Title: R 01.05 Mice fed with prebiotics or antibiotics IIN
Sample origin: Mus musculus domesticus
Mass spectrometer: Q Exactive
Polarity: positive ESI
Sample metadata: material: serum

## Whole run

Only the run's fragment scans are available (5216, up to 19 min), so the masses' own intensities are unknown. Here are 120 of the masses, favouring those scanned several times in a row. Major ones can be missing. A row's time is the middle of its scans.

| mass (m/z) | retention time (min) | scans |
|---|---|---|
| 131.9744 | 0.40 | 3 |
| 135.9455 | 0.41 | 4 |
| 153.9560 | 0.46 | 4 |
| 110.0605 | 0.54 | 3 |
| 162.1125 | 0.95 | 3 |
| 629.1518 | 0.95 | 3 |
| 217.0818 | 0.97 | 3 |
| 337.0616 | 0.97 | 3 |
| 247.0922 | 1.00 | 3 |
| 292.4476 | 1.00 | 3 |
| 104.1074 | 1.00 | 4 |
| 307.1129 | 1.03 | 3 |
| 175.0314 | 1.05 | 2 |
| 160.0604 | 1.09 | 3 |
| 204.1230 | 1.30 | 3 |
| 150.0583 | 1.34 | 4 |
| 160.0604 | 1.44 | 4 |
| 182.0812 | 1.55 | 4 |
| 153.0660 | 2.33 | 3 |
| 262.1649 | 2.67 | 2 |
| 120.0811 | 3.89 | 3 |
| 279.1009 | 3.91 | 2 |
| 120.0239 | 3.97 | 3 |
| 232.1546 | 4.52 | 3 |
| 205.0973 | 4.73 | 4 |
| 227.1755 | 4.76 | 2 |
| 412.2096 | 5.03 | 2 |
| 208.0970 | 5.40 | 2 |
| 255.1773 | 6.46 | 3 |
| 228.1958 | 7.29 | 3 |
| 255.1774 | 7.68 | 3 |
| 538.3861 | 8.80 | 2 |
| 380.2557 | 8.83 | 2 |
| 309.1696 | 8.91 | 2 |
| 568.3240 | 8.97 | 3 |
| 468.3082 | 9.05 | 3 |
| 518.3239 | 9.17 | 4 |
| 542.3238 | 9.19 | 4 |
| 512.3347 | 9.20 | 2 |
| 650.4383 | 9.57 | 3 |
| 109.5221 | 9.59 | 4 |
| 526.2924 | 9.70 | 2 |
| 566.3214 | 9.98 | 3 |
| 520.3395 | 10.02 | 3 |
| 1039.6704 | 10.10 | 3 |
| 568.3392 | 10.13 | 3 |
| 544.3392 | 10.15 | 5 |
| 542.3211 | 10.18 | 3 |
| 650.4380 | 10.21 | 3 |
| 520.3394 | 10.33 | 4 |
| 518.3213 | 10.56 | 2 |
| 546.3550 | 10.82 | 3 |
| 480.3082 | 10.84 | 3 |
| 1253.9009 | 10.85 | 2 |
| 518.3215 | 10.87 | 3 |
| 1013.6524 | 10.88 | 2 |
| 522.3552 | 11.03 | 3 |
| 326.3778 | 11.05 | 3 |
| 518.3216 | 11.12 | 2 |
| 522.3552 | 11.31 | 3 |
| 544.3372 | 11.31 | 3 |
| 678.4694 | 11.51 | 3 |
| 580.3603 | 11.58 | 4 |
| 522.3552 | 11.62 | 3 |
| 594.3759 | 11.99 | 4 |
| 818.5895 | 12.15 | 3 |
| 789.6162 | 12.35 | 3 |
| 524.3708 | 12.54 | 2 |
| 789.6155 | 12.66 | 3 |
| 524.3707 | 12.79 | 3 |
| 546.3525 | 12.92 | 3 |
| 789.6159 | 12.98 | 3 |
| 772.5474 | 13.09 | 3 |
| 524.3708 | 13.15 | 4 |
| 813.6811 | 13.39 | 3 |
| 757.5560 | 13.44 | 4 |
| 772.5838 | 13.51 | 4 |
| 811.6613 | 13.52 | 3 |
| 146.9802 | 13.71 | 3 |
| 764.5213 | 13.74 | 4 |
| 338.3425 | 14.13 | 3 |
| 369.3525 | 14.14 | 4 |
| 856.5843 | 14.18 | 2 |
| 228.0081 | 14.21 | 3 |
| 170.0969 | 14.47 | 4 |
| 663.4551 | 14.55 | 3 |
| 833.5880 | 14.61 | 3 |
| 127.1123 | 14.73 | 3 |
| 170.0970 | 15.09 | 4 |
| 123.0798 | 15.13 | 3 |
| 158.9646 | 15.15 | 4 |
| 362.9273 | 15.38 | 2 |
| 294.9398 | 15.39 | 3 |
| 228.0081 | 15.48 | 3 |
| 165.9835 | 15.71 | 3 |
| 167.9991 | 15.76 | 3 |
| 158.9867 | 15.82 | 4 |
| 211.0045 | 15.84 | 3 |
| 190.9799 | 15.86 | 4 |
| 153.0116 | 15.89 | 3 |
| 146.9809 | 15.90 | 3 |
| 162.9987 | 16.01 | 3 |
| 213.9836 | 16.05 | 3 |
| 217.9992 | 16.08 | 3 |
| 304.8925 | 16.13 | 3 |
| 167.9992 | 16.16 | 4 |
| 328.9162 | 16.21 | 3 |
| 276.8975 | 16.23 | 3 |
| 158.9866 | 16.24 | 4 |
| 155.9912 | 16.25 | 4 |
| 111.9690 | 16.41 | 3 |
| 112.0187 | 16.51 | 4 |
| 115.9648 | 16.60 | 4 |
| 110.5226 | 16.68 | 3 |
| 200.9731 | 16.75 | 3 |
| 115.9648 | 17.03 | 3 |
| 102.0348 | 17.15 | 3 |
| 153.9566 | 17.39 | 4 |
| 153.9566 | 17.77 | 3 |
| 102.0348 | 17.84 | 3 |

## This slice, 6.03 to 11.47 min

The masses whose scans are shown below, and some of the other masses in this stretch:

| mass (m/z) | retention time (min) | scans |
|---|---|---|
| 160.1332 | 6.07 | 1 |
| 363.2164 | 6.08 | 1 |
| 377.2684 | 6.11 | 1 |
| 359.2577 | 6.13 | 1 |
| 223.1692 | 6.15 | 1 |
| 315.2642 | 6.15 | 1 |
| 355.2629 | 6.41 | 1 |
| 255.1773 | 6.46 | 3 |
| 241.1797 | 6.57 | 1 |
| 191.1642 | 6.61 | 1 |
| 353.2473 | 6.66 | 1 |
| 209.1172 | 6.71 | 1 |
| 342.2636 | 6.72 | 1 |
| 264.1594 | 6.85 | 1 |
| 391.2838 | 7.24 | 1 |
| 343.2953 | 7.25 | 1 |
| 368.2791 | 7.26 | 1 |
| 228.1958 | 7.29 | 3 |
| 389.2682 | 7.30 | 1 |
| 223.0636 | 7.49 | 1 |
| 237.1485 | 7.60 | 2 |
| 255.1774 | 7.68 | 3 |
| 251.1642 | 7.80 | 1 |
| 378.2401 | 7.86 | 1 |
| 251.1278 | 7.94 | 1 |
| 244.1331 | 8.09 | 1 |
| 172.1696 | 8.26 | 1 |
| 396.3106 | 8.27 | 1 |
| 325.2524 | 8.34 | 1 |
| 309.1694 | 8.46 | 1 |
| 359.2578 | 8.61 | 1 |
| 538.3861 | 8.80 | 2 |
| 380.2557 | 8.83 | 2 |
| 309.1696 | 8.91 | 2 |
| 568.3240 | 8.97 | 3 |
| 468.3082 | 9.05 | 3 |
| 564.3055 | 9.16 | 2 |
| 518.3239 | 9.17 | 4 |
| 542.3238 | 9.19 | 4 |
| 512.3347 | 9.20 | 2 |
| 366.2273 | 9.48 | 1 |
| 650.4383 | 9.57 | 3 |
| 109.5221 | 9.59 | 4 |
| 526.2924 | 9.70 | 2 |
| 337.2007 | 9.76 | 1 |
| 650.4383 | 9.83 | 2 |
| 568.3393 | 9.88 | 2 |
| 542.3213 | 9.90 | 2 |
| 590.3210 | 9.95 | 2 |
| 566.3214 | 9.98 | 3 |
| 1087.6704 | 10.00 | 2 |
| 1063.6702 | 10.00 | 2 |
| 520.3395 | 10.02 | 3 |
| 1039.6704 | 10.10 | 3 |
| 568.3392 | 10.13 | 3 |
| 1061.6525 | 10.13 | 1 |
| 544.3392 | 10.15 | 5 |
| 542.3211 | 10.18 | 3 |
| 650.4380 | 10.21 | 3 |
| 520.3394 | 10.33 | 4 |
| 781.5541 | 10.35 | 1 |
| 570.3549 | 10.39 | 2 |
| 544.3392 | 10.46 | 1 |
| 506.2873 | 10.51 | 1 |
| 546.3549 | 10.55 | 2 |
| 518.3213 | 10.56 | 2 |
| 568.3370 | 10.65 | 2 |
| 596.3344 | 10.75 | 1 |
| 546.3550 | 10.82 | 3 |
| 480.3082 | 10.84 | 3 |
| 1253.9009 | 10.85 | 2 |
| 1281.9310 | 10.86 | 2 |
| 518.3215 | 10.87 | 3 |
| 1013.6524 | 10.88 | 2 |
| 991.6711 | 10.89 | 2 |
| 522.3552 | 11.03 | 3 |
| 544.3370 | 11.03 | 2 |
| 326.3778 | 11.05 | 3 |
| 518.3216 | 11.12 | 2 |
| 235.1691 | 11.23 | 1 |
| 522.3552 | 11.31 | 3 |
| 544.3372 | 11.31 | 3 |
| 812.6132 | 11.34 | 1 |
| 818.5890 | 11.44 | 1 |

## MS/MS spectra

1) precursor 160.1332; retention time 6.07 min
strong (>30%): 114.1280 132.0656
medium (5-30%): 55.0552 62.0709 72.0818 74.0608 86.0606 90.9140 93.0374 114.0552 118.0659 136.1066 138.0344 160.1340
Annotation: Ion formula probably C8H18NO2+. Possibly formed in the source.
Fragment ions: 55.0552 C4H7+; 72.0818 C4H10N+ (C4H8O2 lost); 74.0608 C3H8NO+ (C5H10O lost); 86.0606 C4H8NO+ (C4H10O lost); 114.1280 C7H16N+ (CH2O2 lost); 160.1340 C8H18NO2+ precursor

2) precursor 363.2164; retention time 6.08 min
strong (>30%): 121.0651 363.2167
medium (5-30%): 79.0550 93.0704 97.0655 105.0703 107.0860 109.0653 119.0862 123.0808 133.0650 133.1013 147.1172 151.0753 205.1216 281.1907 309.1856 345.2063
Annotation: Likely formula C21H30O5 ([M+H]+, ion C21H31O5+). Class: Steroids and steroid derivatives.
Ranked candidates for C21H30O5 [M+H]+: 0.13 Hydrocortisone, CC12CCC(=O)C=C1CCC1C2C(O)CC2(C)C1CCC2(O)C(=O)CO; 0.07 6-Hydroxycorticosterone, CC12CCC(=O)C=C1C(O)CC1C2C(O)CC2(C)C(C(=O)CO)CCC12; 0.06 CC12CCC(=O)C=C1CCC1C2C(O)CC2(C=O)C(C(O)CO)CCC12; 0.05 CC12CCC(=O)C=C1CCC1C2C(O)CC2(C)C(C(=O)C(O)O)CCC12; 0.69 other
Fragment ions: 79.0550 C6H7+; 93.0704 C7H9+; 97.0655 C6H9O+; 105.0703 C8H9+; 107.0860 C8H11+; 109.0653 C7H9O+; 119.0862 C9H11+; 121.0651 C8H9O+; 123.0808 C8H11O+; 133.0650 C9H9O+; 133.1013 C10H13+; 147.1172 C11H15+; 151.0753 C9H11O2+; 281.1907 C20H25O+; 309.1856 C21H25O2+ (3 H2O lost); 345.2063 C21H29O4+ (H2O lost); 363.2167 C21H31O5+ precursor

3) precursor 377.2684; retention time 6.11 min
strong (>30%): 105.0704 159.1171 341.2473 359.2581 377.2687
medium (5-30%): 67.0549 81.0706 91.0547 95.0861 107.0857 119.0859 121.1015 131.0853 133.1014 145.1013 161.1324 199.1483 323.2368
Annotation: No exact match. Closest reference: cholic acid, CC(CCC(=O)O)C1CCC2C3C(O)CC4CC(O)CCC4(C)C3CC(O)C12C ([M+H-H2O]+ 391.2843), shifted by -14.0157 (-CH2). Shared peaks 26, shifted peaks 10. Ion formula C23H37O4+. The link is tentative.
Fragment ions: 67.0549 C5H7+; 81.0706 C6H9+; 91.0547 C7H7+; 95.0861 C7H11+; 105.0704 C8H9+; 107.0857 C8H11+; 119.0859 C9H11+; 121.1015 C9H13+; 131.0853 C10H11+; 133.1014 C10H13+; 145.1013 C11H13+; 159.1171 C12H15+; 161.1324 C12H17+; 199.1483 C15H19+; 323.2368 C23H31O+ (3 H2O lost); 341.2473 C23H33O2+ (2 H2O lost); 359.2581 C23H35O3+ (H2O lost); 377.2687 C23H37O4+ precursor

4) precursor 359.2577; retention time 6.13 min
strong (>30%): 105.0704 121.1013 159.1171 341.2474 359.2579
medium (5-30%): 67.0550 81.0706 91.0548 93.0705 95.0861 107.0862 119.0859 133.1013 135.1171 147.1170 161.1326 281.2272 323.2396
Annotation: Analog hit: Deoxycholic acid | CC(CCC(=O)O)C1CCC2C3CCC4CC(O)CCC4(C)C3CC(O)C12C | [M+H-H2O]+ | delta -16.0313 | -CH4. 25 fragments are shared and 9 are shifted. That gives C23H35O3+. The scaffold is a hypothesis.
Fragment ions: 67.0550 C5H7+; 81.0706 C6H9+; 91.0548 C7H7+; 93.0705 C7H9+; 95.0861 C7H11+; 105.0704 C8H9+; 107.0862 C8H11+; 119.0859 C9H11+; 121.1013 C9H13+; 133.1013 C10H13+; 135.1171 C10H15+; 147.1170 C11H15+; 159.1171 C12H15+; 161.1326 C12H17+; 323.2396 C23H31O+ (2 H2O lost); 341.2474 C23H33O2+ (H2O lost); 359.2579 C23H35O3+ precursor

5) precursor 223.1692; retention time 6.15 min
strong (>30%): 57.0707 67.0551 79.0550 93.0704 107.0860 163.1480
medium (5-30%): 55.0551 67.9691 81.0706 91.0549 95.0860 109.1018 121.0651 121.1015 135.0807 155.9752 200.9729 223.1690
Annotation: Composition C14H23O2+; not identified further.
Fragment ions: 55.0551 C4H7+; 57.0707 C4H9+; 67.0551 C5H7+; 79.0550 C6H7+; 81.0706 C6H9+; 91.0549 C7H7+; 93.0704 C7H9+; 95.0860 C7H11+; 107.0860 C8H11+; 109.1018 C8H13+; 121.0651 C8H9O+; 121.1015 C9H13+; 135.0807 C9H11O+ (C5H12O lost); 163.1480 C12H19+ (C2H4O2 lost); 223.1690 C14H23O2+ precursor

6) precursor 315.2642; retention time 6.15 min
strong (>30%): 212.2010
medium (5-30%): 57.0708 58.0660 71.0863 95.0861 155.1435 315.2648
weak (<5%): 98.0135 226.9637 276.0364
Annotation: [M+H]+ of C17H34N2O3; best candidate, uncertain: 2-[3-(decanoylamino)propyl-dimethylazaniumyl]acetate, CCCCCCCCCC(=O)NCCC[N+](C)(C)CC(=O)[O-]. Class: Carboxylic acids and derivatives.
Ranked candidates for C17H34N2O3 [M+H]+: 0.66 2-[3-(decanoylamino)propyl-dimethylazaniumyl]acetate, CCCCCCCCCC(=O)NCCC[N+](C)(C)CC(=O)[O-]; 0.34 other
Fragment ions: 57.0708 C4H9+; 58.0660 C3H8N+; 71.0863 C5H11+; 95.0861 C7H11+; 155.1435 C10H19O+; 212.2010 C13H26NO+; 315.2648 C17H35N2O3+ precursor

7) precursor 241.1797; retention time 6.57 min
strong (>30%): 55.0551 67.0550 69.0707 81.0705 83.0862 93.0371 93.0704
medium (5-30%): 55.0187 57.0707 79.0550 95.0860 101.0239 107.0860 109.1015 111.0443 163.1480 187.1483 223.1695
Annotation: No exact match. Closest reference: 2-(7-hydroxy-6-methyloctyl)-2H-furan-5-one, CC(O)C(C)CCCCCC1C=CC(=O)O1 ([M+H]+ 227.1642), shifted by +14.0157 (+CH2). 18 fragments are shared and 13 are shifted. So [M+H]+ of C14H24O3. The formula is firmer than the structure.
Fragment ions: 55.0187 C3H3O+; 55.0551 C4H7+; 57.0707 C4H9+; 67.0550 C5H7+; 69.0707 C5H9+; 79.0550 C6H7+; 81.0705 C6H9+; 83.0862 C6H11+; 93.0704 C7H9+; 95.0860 C7H11+; 107.0860 C8H11+; 109.1015 C8H13+; 111.0443 C6H7O2+; 163.1480 C12H19+ (C2H6O3 lost); 187.1483 C14H19+ (3 H2O lost); 223.1695 C14H23O2+ (H2O lost)

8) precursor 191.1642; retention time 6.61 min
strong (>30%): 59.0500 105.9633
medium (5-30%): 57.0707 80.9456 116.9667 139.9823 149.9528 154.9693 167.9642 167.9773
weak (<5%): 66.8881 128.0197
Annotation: Likely formula C10H22O3 ([M+H]+, ion C10H23O3+).
Ranked candidates for C10H22O3 [M+H]+: 0.21 1-(1-butoxypropan-2-yloxy)propan-2-ol, CCCCOCC(C)OCC(C)O; 0.05 3-(3-butoxypropoxy)propan-1-ol, CCCCOCCCOCCCO (in silico); 0.04 2-(2-butoxypropoxy)propan-1-ol, CCCCOC(C)COC(C)CO; 0.70 other
Fragment ions: 57.0707 C4H9+; 59.0500 C3H7O+

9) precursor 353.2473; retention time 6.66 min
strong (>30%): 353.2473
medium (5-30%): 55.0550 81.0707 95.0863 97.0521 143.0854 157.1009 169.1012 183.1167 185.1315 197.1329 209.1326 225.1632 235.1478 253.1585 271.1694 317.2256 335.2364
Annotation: Composition C24H33O2+; not identified further. Class: Steroids and steroid derivatives.
Ranked candidates for C24H36O4 [M+H-2H2O]+: 0.11 3alpha,12alpha-Dihydroxy-5beta-chola-8,14-dien-24-oic Acid, CC(CCC(=O)O)C1CC=C2C3=C(CC(O)C21C)C1(C)CCC(O)CC1CC3; 0.89 other
Fragment ions: 55.0550 C4H7+; 81.0707 C6H9+; 95.0863 C7H11+; 143.0854 C11H11+; 157.1009 C12H13+; 169.1012 C13H13+; 183.1167 C14H15+; 197.1329 C15H17+; 209.1326 C16H17+; 271.1694 C18H23O2+ (C6H10 lost); 353.2473 C24H33O2+ precursor

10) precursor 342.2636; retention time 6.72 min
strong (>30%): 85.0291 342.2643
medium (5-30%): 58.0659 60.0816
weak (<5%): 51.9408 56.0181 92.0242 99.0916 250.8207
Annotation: Composition C19H36NO4+; not identified further. Class: Fatty Acyls.
Fragment ions: 58.0659 C3H8N+; 60.0816 C3H10N+; 85.0291 C4H5O2+; 342.2643 C19H36NO4+ precursor

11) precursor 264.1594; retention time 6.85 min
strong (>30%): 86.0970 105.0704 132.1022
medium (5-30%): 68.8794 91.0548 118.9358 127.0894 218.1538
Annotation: Likely formula C15H21NO3 ([M+H]+, ion C15H22NO3+).
Fragment ions: 86.0970 C5H12N+; 91.0548 C7H7+; 105.0704 C8H9+; 132.1022 C6H14NO2+; 218.1538 C14H20NO+ (CH2O2 lost)

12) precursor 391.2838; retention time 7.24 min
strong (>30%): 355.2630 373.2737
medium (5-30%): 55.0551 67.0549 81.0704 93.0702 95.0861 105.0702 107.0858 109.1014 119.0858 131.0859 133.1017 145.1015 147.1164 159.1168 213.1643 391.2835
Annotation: Putatively cholic acid (C24H40O5, [M+H-H2O]+): CC(CCC(=O)O)C1CCC2C3C(O)CC4CC(O)CCC4(C)C3CC(O)C12C.
Fragment ions: 55.0551 C4H7+; 67.0549 C5H7+; 81.0704 C6H9+; 93.0702 C7H9+; 95.0861 C7H11+; 105.0702 C8H9+; 107.0858 C8H11+; 109.1014 C8H13+; 119.0858 C9H11+; 131.0859 C10H11+; 133.1017 C10H13+; 145.1015 C11H13+; 147.1164 C11H15+; 159.1168 C12H15+; 213.1643 C16H21+; 355.2630 C24H35O2+ (2 H2O lost); 373.2737 C24H37O3+ (H2O lost); 391.2835 C24H39O4+ precursor

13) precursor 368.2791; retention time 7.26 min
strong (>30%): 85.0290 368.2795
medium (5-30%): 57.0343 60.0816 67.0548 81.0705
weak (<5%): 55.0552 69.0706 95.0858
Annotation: Composition C21H38NO4+; not identified further.
Fragment ions: 57.0343 C3H5O+; 60.0816 C3H10N+; 67.0548 C5H7+; 69.0706 C5H9+; 81.0705 C6H9+; 85.0290 C4H5O2+; 95.0858 C7H11+; 368.2795 C21H38NO4+ precursor

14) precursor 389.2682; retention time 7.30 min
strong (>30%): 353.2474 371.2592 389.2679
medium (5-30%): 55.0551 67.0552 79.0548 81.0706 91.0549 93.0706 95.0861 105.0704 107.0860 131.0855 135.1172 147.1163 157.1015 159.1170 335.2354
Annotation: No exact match. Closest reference: Deoxycholic acid, CC(CCC(=O)O)C1CCC2C3CCC4CC(O)CCC4(C)C3CC(O)C12C ([M+H-H2O]+ 375.2894), shifted by +13.9793 (+O -H2). (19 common, 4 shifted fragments) That gives C24H37O4+. The link is tentative.
Fragment ions: 55.0551 C4H7+; 67.0552 C5H7+; 79.0548 C6H7+; 81.0706 C6H9+; 91.0549 C7H7+; 93.0706 C7H9+; 95.0861 C7H11+; 105.0704 C8H9+; 107.0860 C8H11+; 131.0855 C10H11+; 135.1172 C10H15+; 157.1015 C12H13+; 159.1170 C12H15+; 353.2474 C24H33O2+ (2 H2O lost); 371.2592 C24H35O3+ (H2O lost); 389.2679 C24H37O4+ precursor

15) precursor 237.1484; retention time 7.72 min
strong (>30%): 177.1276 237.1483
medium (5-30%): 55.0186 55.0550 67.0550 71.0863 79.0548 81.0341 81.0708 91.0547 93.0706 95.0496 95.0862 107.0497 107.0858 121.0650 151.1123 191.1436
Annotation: Composition C14H21O3+; not identified further.
Fragment ions: 55.0186 C3H3O+; 55.0550 C4H7+; 67.0550 C5H7+; 71.0863 C5H11+; 79.0548 C6H7+; 81.0341 C5H5O+; 81.0708 C6H9+; 91.0547 C7H7+; 93.0706 C7H9+; 95.0496 C6H7O+; 95.0862 C7H11+; 107.0497 C7H7O+; 107.0858 C8H11+; 121.0650 C8H9O+; 151.1123 C10H15O+ (C4H6O2 lost); 177.1276 C12H17O+ (C2H4O2 lost); 191.1436 C13H19O+ (CH2O2 lost); 237.1483 C14H21O3+ precursor

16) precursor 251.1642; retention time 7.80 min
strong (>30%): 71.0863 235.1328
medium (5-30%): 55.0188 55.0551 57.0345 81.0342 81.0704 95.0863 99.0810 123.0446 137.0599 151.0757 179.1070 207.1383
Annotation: Composition C15H23O3+; not identified further.
Fragment ions: 55.0188 C3H3O+; 55.0551 C4H7+; 57.0345 C3H5O+; 71.0863 C5H11+; 81.0342 C5H5O+; 81.0704 C6H9+; 95.0863 C7H11+; 99.0810 C6H11O+; 123.0446 C7H7O2+; 137.0599 C8H9O2+; 151.0757 C9H11O2+; 179.1070 C11H15O2+ (C4H8O lost); 207.1383 C13H19O2+ (C2H4O lost); 235.1328 C14H19O3+ (CH4 lost)

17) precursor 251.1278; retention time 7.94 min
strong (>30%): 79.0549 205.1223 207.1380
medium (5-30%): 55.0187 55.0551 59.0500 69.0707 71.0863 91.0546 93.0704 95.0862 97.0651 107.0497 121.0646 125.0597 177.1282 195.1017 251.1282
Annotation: Composition C14H19O4+; not identified further.
Fragment ions: 55.0187 C3H3O+; 55.0551 C4H7+; 59.0500 C3H7O+; 69.0707 C5H9+; 71.0863 C5H11+; 79.0549 C6H7+; 91.0546 C7H7+; 93.0704 C7H9+; 95.0862 C7H11+; 97.0651 C6H9O+; 107.0497 C7H7O+; 121.0646 C8H9O+; 125.0597 C7H9O2+; 177.1282 C12H17O+ (C2H2O3 lost); 195.1017 C11H15O3+ (C3H4O lost); 205.1223 C13H17O2+ (CH2O2 lost); 207.1380 C13H19O2+ (CO2 lost); 251.1282 C14H19O4+ precursor

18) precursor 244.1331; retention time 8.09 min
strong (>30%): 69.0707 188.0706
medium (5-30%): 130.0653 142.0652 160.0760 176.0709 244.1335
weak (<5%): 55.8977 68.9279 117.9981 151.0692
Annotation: Likely formula C15H17NO2 ([M+H]+, ion C15H18NO2+). Class: Indoles and derivatives.
Ranked candidates for C15H17NO2 [M+H]+: 0.10 Monaprenylindole A, CC(C)=CCc1ccc2c(CC(=O)O)c[nH]c2c1; 0.06 CC(C)=CCOC(=O)Cc1c[nH]c2ccccc12 (in silico); 0.84 other
Fragment ions: 69.0707 C5H9+; 130.0653 C9H8N+; 142.0652 C10H8N+; 160.0760 C10H10NO+ (C5H8O lost); 176.0709 C10H10NO2+ (C5H8 lost); 188.0706 C11H10NO2+ (C4H8 lost); 244.1335 C15H18NO2+ precursor

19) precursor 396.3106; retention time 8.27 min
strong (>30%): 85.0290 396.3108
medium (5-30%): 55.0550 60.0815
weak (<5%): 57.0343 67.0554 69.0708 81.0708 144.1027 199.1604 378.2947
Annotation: Composition C23H42NO4+; not identified further. Class: Fatty Acyls.
Fragment ions: 55.0550 C4H7+; 57.0343 C3H5O+; 60.0815 C3H10N+; 67.0554 C5H7+; 69.0708 C5H9+; 81.0708 C6H9+; 85.0290 C4H5O2+; 396.3108 C23H42NO4+ precursor

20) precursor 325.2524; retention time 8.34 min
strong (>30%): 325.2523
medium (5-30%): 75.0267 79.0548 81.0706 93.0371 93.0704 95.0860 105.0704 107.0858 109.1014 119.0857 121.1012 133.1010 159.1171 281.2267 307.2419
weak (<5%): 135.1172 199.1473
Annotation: Composition C23H33O+; not identified further.
Fragment ions: 79.0548 C6H7+; 81.0706 C6H9+; 93.0704 C7H9+; 95.0860 C7H11+; 105.0704 C8H9+; 107.0858 C8H11+; 109.1014 C8H13+; 119.0857 C9H11+; 121.1012 C9H13+; 133.1010 C10H13+; 135.1172 C10H15+; 159.1171 C12H15+; 281.2267 C21H29+ (C2H4O lost); 307.2419 C23H31+ (H2O lost); 325.2523 C23H33O+ precursor

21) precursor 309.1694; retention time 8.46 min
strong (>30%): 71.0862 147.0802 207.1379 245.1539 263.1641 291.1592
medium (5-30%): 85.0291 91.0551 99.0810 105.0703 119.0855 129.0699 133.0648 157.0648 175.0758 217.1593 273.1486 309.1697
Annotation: Composition C17H25O5+; not identified further.
Fragment ions: 71.0862 C5H11+; 85.0291 C4H5O2+; 91.0551 C7H7+; 99.0810 C6H11O+; 105.0703 C8H9+; 119.0855 C9H11+; 129.0699 C10H9+; 133.0648 C9H9O+; 147.0802 C10H11O+; 157.0648 C11H9O+; 175.0758 C11H11O2+; 207.1379 C13H19O2+; 217.1593 C15H21O+ (C2H4O4 lost); 245.1539 C16H21O2+ (CH2O2 + H2O lost); 263.1641 C16H23O3+ (CH2O2 lost); 273.1486 C17H21O3+ (2 H2O lost); 291.1592 C17H23O4+ (H2O lost); 309.1697 C17H25O5+ precursor

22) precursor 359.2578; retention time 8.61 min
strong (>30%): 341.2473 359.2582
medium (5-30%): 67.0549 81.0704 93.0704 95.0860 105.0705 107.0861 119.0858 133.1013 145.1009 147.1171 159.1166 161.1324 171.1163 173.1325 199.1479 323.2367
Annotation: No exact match. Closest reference: Deoxycholic acid, CC(CCC(=O)O)C1CCC2C3CCC4CC(O)CCC4(C)C3CC(O)C12C ([M+H-H2O]+ 375.2894), shifted by -16.0313 (-CH4). (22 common, 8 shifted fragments) That gives C23H35O3+. The scaffold is a hypothesis.
Fragment ions: 67.0549 C5H7+; 81.0704 C6H9+; 93.0704 C7H9+; 95.0860 C7H11+; 105.0705 C8H9+; 107.0861 C8H11+; 119.0858 C9H11+; 133.1013 C10H13+; 145.1009 C11H13+; 147.1171 C11H15+; 159.1166 C12H15+; 161.1324 C12H17+; 173.1325 C13H17+; 199.1479 C15H19+; 323.2367 C23H31O+ (2 H2O lost); 341.2473 C23H33O2+ (H2O lost); 359.2582 C23H35O3+ precursor

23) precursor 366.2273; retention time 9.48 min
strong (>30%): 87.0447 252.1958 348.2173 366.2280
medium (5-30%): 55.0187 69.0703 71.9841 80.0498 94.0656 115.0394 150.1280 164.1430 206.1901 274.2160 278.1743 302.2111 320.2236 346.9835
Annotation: Likely formula C20H31NO5 ([M+H]+, ion C20H32NO5+).
Fragment ions: 55.0187 C3H3O+; 69.0703 C5H9+; 80.0498 C5H6N+; 87.0447 C4H7O2+; 94.0656 C6H8N+; 115.0394 C5H7O3+; 150.1280 C10H16N+; 252.1958 C15H26NO2+; 320.2236 C19H30NO3+ (CH2O2 lost); 348.2173 C20H30NO4+ (H2O lost); 366.2280 C20H32NO5+ precursor

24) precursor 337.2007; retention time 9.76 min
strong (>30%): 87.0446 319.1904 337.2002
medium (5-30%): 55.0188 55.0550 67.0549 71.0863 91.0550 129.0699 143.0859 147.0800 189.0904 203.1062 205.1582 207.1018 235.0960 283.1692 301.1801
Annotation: Composition C19H29O5+; not identified further.
Fragment ions: 55.0188 C3H3O+; 55.0550 C4H7+; 67.0549 C5H7+; 71.0863 C5H11+; 87.0446 C4H7O2+; 91.0550 C7H7+; 129.0699 C10H9+; 143.0859 C11H11+; 147.0800 C10H11O+; 207.1018 C12H15O3+; 283.1692 C19H23O2+ (3 H2O lost); 301.1801 C19H25O3+ (2 H2O lost); 319.1904 C19H27O4+ (H2O lost); 337.2002 C19H29O5+ precursor

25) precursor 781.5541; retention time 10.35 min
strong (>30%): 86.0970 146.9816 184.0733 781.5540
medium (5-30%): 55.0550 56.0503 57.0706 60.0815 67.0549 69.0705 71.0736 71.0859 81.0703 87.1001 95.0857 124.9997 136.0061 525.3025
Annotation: Low-mass fragments fit 95.0857 C7H11+, 86.0970 C5H12N+, 81.0703 C6H9+, 71.0859 C5H11+, 69.0705 C5H9+, 67.0549 C5H7+, 60.0815 C3H10N+, 57.0706 C4H9+, 56.0503 C3H6N+, 55.0550 C4H7+. No formula scored well. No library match.

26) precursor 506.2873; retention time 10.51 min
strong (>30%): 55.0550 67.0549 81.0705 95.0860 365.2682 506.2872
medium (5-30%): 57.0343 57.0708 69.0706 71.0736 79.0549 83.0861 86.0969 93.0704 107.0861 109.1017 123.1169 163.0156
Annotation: Ion formula probably C24H45NO8P+.
Fragment ions: 55.0550 C4H7+; 57.0343 C3H5O+; 57.0708 C4H9+; 67.0549 C5H7+; 69.0706 C5H9+; 79.0549 C6H7+; 81.0705 C6H9+; 83.0861 C6H11+; 86.0969 C5H12N+; 93.0704 C7H9+; 95.0860 C7H11+; 107.0861 C8H11+; 109.1017 C8H13+; 123.1169 C9H15+; 163.0156 C5H8O4P+; 506.2872 C24H45NO8P+ precursor

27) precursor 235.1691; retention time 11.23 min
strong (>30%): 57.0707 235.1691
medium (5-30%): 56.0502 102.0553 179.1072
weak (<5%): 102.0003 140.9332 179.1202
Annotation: Likely formula C15H22O2 ([M+H]+, ion C15H23O2+).
Ranked candidates for C15H22O2 [M+H]+: 0.49 3,5-Ditert-butyl-4-hydroxybenzaldehyde, CC(C)(C)c1cc(C=O)cc(C(C)(C)C)c1O; 0.07 3,5-Di-tert-butylsalicylaldehyde, CC(C)(C)c1cc(C=O)c(O)c(C(C)(C)C)c1; 0.03 2-methylpropyl 4-tert-butylbenzoate, CC(C)COC(=O)c1ccc(C(C)(C)C)cc1; 0.41 other
Fragment ions: 57.0707 C4H9+; 179.1072 C11H15O2+ (C4H8 lost); 235.1691 C15H23O2+ precursor

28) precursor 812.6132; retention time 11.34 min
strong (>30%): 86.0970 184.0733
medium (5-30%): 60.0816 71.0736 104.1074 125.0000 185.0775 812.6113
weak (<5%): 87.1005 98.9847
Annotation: Lipid: PC 38:3 (C46H86NO8P, [M+H]+).
Fragment ions: 60.0816 C3H10N+; 86.0970 C5H12N+; 104.1074 C5H14NO+; 125.0000 C2H6O4P+; 184.0733 C5H15NO4P+; 812.6113 C46H87NO8P+ precursor

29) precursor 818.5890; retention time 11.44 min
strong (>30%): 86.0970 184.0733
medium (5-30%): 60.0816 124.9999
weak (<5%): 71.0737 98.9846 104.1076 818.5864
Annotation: A weak lead: PC 36:2;O2, C44H84NO10P, [M+H]+.
Fragment ions: 60.0816 C3H10N+; 86.0970 C5H12N+; 98.9846 H4O4P+; 124.9999 C2H6O4P+; 184.0733 C5H15NO4P+; 818.5864 C44H85NO10P+ precursor

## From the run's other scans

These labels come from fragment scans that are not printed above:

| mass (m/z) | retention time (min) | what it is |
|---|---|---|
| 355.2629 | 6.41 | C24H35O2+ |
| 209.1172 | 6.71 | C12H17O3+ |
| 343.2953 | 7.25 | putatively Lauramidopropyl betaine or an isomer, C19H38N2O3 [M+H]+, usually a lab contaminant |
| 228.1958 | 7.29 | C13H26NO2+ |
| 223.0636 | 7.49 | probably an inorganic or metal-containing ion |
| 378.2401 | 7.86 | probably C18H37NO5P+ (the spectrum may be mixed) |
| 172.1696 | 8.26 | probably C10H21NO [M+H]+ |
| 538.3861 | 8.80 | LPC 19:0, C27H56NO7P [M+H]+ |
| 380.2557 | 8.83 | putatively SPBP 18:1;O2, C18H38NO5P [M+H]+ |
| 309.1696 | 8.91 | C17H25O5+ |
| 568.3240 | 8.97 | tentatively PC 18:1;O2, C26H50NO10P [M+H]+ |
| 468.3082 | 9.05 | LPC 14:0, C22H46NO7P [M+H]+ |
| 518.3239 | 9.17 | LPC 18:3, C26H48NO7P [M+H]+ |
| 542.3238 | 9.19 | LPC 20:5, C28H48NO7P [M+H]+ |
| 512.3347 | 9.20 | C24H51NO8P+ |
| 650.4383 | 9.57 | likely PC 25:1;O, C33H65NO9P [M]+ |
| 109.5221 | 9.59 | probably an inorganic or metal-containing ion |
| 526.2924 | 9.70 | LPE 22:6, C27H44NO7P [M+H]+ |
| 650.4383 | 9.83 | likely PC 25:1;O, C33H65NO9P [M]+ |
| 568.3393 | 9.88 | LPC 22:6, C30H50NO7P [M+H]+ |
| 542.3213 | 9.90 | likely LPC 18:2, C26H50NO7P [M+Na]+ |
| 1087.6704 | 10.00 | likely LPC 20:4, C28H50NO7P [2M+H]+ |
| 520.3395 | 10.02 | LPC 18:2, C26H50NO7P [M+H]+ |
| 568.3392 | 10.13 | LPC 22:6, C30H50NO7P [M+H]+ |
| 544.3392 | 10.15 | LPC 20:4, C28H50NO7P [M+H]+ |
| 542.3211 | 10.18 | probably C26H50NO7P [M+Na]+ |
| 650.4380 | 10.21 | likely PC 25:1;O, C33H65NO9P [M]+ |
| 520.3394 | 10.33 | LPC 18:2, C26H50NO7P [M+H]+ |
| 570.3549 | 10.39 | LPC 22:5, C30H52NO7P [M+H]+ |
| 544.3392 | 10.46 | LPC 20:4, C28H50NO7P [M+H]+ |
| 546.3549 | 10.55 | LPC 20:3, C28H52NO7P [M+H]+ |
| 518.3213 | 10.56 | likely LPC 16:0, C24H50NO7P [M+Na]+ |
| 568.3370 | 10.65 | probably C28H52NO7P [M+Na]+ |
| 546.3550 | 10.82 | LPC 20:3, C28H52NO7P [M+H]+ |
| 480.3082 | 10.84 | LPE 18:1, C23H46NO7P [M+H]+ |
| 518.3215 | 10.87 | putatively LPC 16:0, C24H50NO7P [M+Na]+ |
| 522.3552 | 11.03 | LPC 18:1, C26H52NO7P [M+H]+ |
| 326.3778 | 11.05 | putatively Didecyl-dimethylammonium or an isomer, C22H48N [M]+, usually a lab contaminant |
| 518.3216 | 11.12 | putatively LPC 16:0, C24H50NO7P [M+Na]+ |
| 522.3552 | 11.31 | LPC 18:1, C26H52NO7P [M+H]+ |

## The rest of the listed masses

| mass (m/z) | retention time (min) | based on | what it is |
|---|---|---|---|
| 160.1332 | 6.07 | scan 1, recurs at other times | tentatively C8H18NO2+ (perhaps background, or a peak's tail) |
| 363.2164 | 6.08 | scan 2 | probably C21H30O5 [M+H]+ |
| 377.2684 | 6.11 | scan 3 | C23H37O4+ |
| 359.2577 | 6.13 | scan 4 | C23H35O3+ |
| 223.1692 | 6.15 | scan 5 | C14H23O2+ |
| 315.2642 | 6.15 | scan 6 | tentatively 2-[3-(decanoylamino)propyl-dimethylazaniumyl]acetate, C17H34N2O3 [M+H]+, usually a lab contaminant |
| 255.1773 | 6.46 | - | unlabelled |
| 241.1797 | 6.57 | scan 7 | probably C14H24O3 [M+H]+ |
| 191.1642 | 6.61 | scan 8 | probably C10H22O3 [M+H]+ |
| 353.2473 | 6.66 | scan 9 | C24H33O2+ |
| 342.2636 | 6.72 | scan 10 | C19H36NO4+ |
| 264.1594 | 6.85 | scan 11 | probably C15H21NO3 [M+H]+ |
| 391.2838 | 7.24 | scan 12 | putatively cholic acid, C24H40O5 [M+H-H2O]+ |
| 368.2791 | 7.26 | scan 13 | C21H38NO4+ |
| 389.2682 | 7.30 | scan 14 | C24H37O4+ |
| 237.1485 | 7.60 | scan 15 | C14H21O3+ |
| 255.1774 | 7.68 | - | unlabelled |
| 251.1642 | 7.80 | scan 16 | C15H23O3+ |
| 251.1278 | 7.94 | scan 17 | C14H19O4+ |
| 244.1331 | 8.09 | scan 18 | probably C15H17NO2 [M+H]+ |
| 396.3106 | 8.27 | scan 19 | C23H42NO4+ |
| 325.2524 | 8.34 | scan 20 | C23H33O+ |
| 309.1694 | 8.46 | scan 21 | C17H25O5+ |
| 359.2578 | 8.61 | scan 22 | C23H35O3+ |
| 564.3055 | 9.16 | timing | probably [M+Na]+ of the molecule that gives 542.3238 (LPC 20:5) |
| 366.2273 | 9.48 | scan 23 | probably C20H31NO5 [M+H]+ |
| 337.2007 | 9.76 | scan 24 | C19H29O5+ |
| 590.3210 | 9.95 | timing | probably [M+Na]+ of the molecule that gives 568.3393 (LPC 22:6) |
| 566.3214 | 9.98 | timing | probably [M+Na]+ of the molecule that gives 1087.6704 (likely LPC 20:4) |
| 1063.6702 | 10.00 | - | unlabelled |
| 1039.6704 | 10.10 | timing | probably [2M+H]+ of the molecule that gives 520.3395 (LPC 18:2) |
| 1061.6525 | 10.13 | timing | probably [2M+Na]+ of the molecule that gives 542.3211 (C26H50NO7P) |
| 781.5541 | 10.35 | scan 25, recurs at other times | unlabelled (perhaps background, or a peak's tail) |
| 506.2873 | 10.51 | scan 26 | tentatively C24H45NO8P+ |
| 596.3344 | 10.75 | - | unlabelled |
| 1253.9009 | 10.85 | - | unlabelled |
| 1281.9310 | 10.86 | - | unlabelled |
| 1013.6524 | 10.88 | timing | probably [2M+Na]+ of the molecule that gives 518.3215 (putatively LPC 16:0) |
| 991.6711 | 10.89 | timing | probably [2M+H]+ of the molecule that gives 518.3215 (putatively LPC 16:0) |
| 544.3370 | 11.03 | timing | probably [M+Na]+ of the molecule that gives 522.3552 (LPC 18:1) |
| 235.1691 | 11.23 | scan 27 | probably C15H22O2 [M+H]+ |
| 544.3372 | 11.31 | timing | probably [M+Na]+ of the molecule that gives 522.3552 (LPC 18:1) |
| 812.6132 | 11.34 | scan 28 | PC 38:3, C46H86NO8P [M+H]+ |
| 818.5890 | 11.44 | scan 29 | tentatively PC 36:2;O2, C44H84NO10P [M+H]+ |

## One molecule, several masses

- At 9.19 min, 2 masses probably come from one molecule, LPC 20:5 (C28H48NO7P): 542.3238 [M+H]+ and 564.3055 [M+Na]+.
- At 9.88 min, 2 masses probably come from one molecule, LPC 22:6 (C30H50NO7P): 568.3393 [M+H]+ and 590.3210 [M+Na]+.
- At 10.00 min, 2 masses probably come from one molecule, likely LPC 20:4 (C28H50NO7P): 1087.6704 [2M+H]+ and 566.3214 [M+Na]+.
- At 10.02 min, 2 masses probably come from one molecule, LPC 18:2 (C26H50NO7P): 520.3395 [M+H]+ and 1039.6704 [2M+H]+.
- At 10.18 min, 2 masses probably come from one molecule, C26H50NO7P: 542.3211 [M+Na]+ and 1061.6525 [2M+Na]+.
- At 10.87 min, 3 masses probably come from one molecule, putatively LPC 16:0 (C24H50NO7P): 518.3215 [M+Na]+, 991.6711 [2M+H]+ and 1013.6524 [2M+Na]+.
- At 11.03 min, 2 masses probably come from one molecule, LPC 18:1 (C26H52NO7P): 522.3552 [M+H]+ and 544.3370 [M+Na]+.
- At 11.31 min, 2 masses probably come from one molecule, LPC 18:1 (C26H52NO7P): 522.3552 [M+H]+ and 544.3372 [M+Na]+.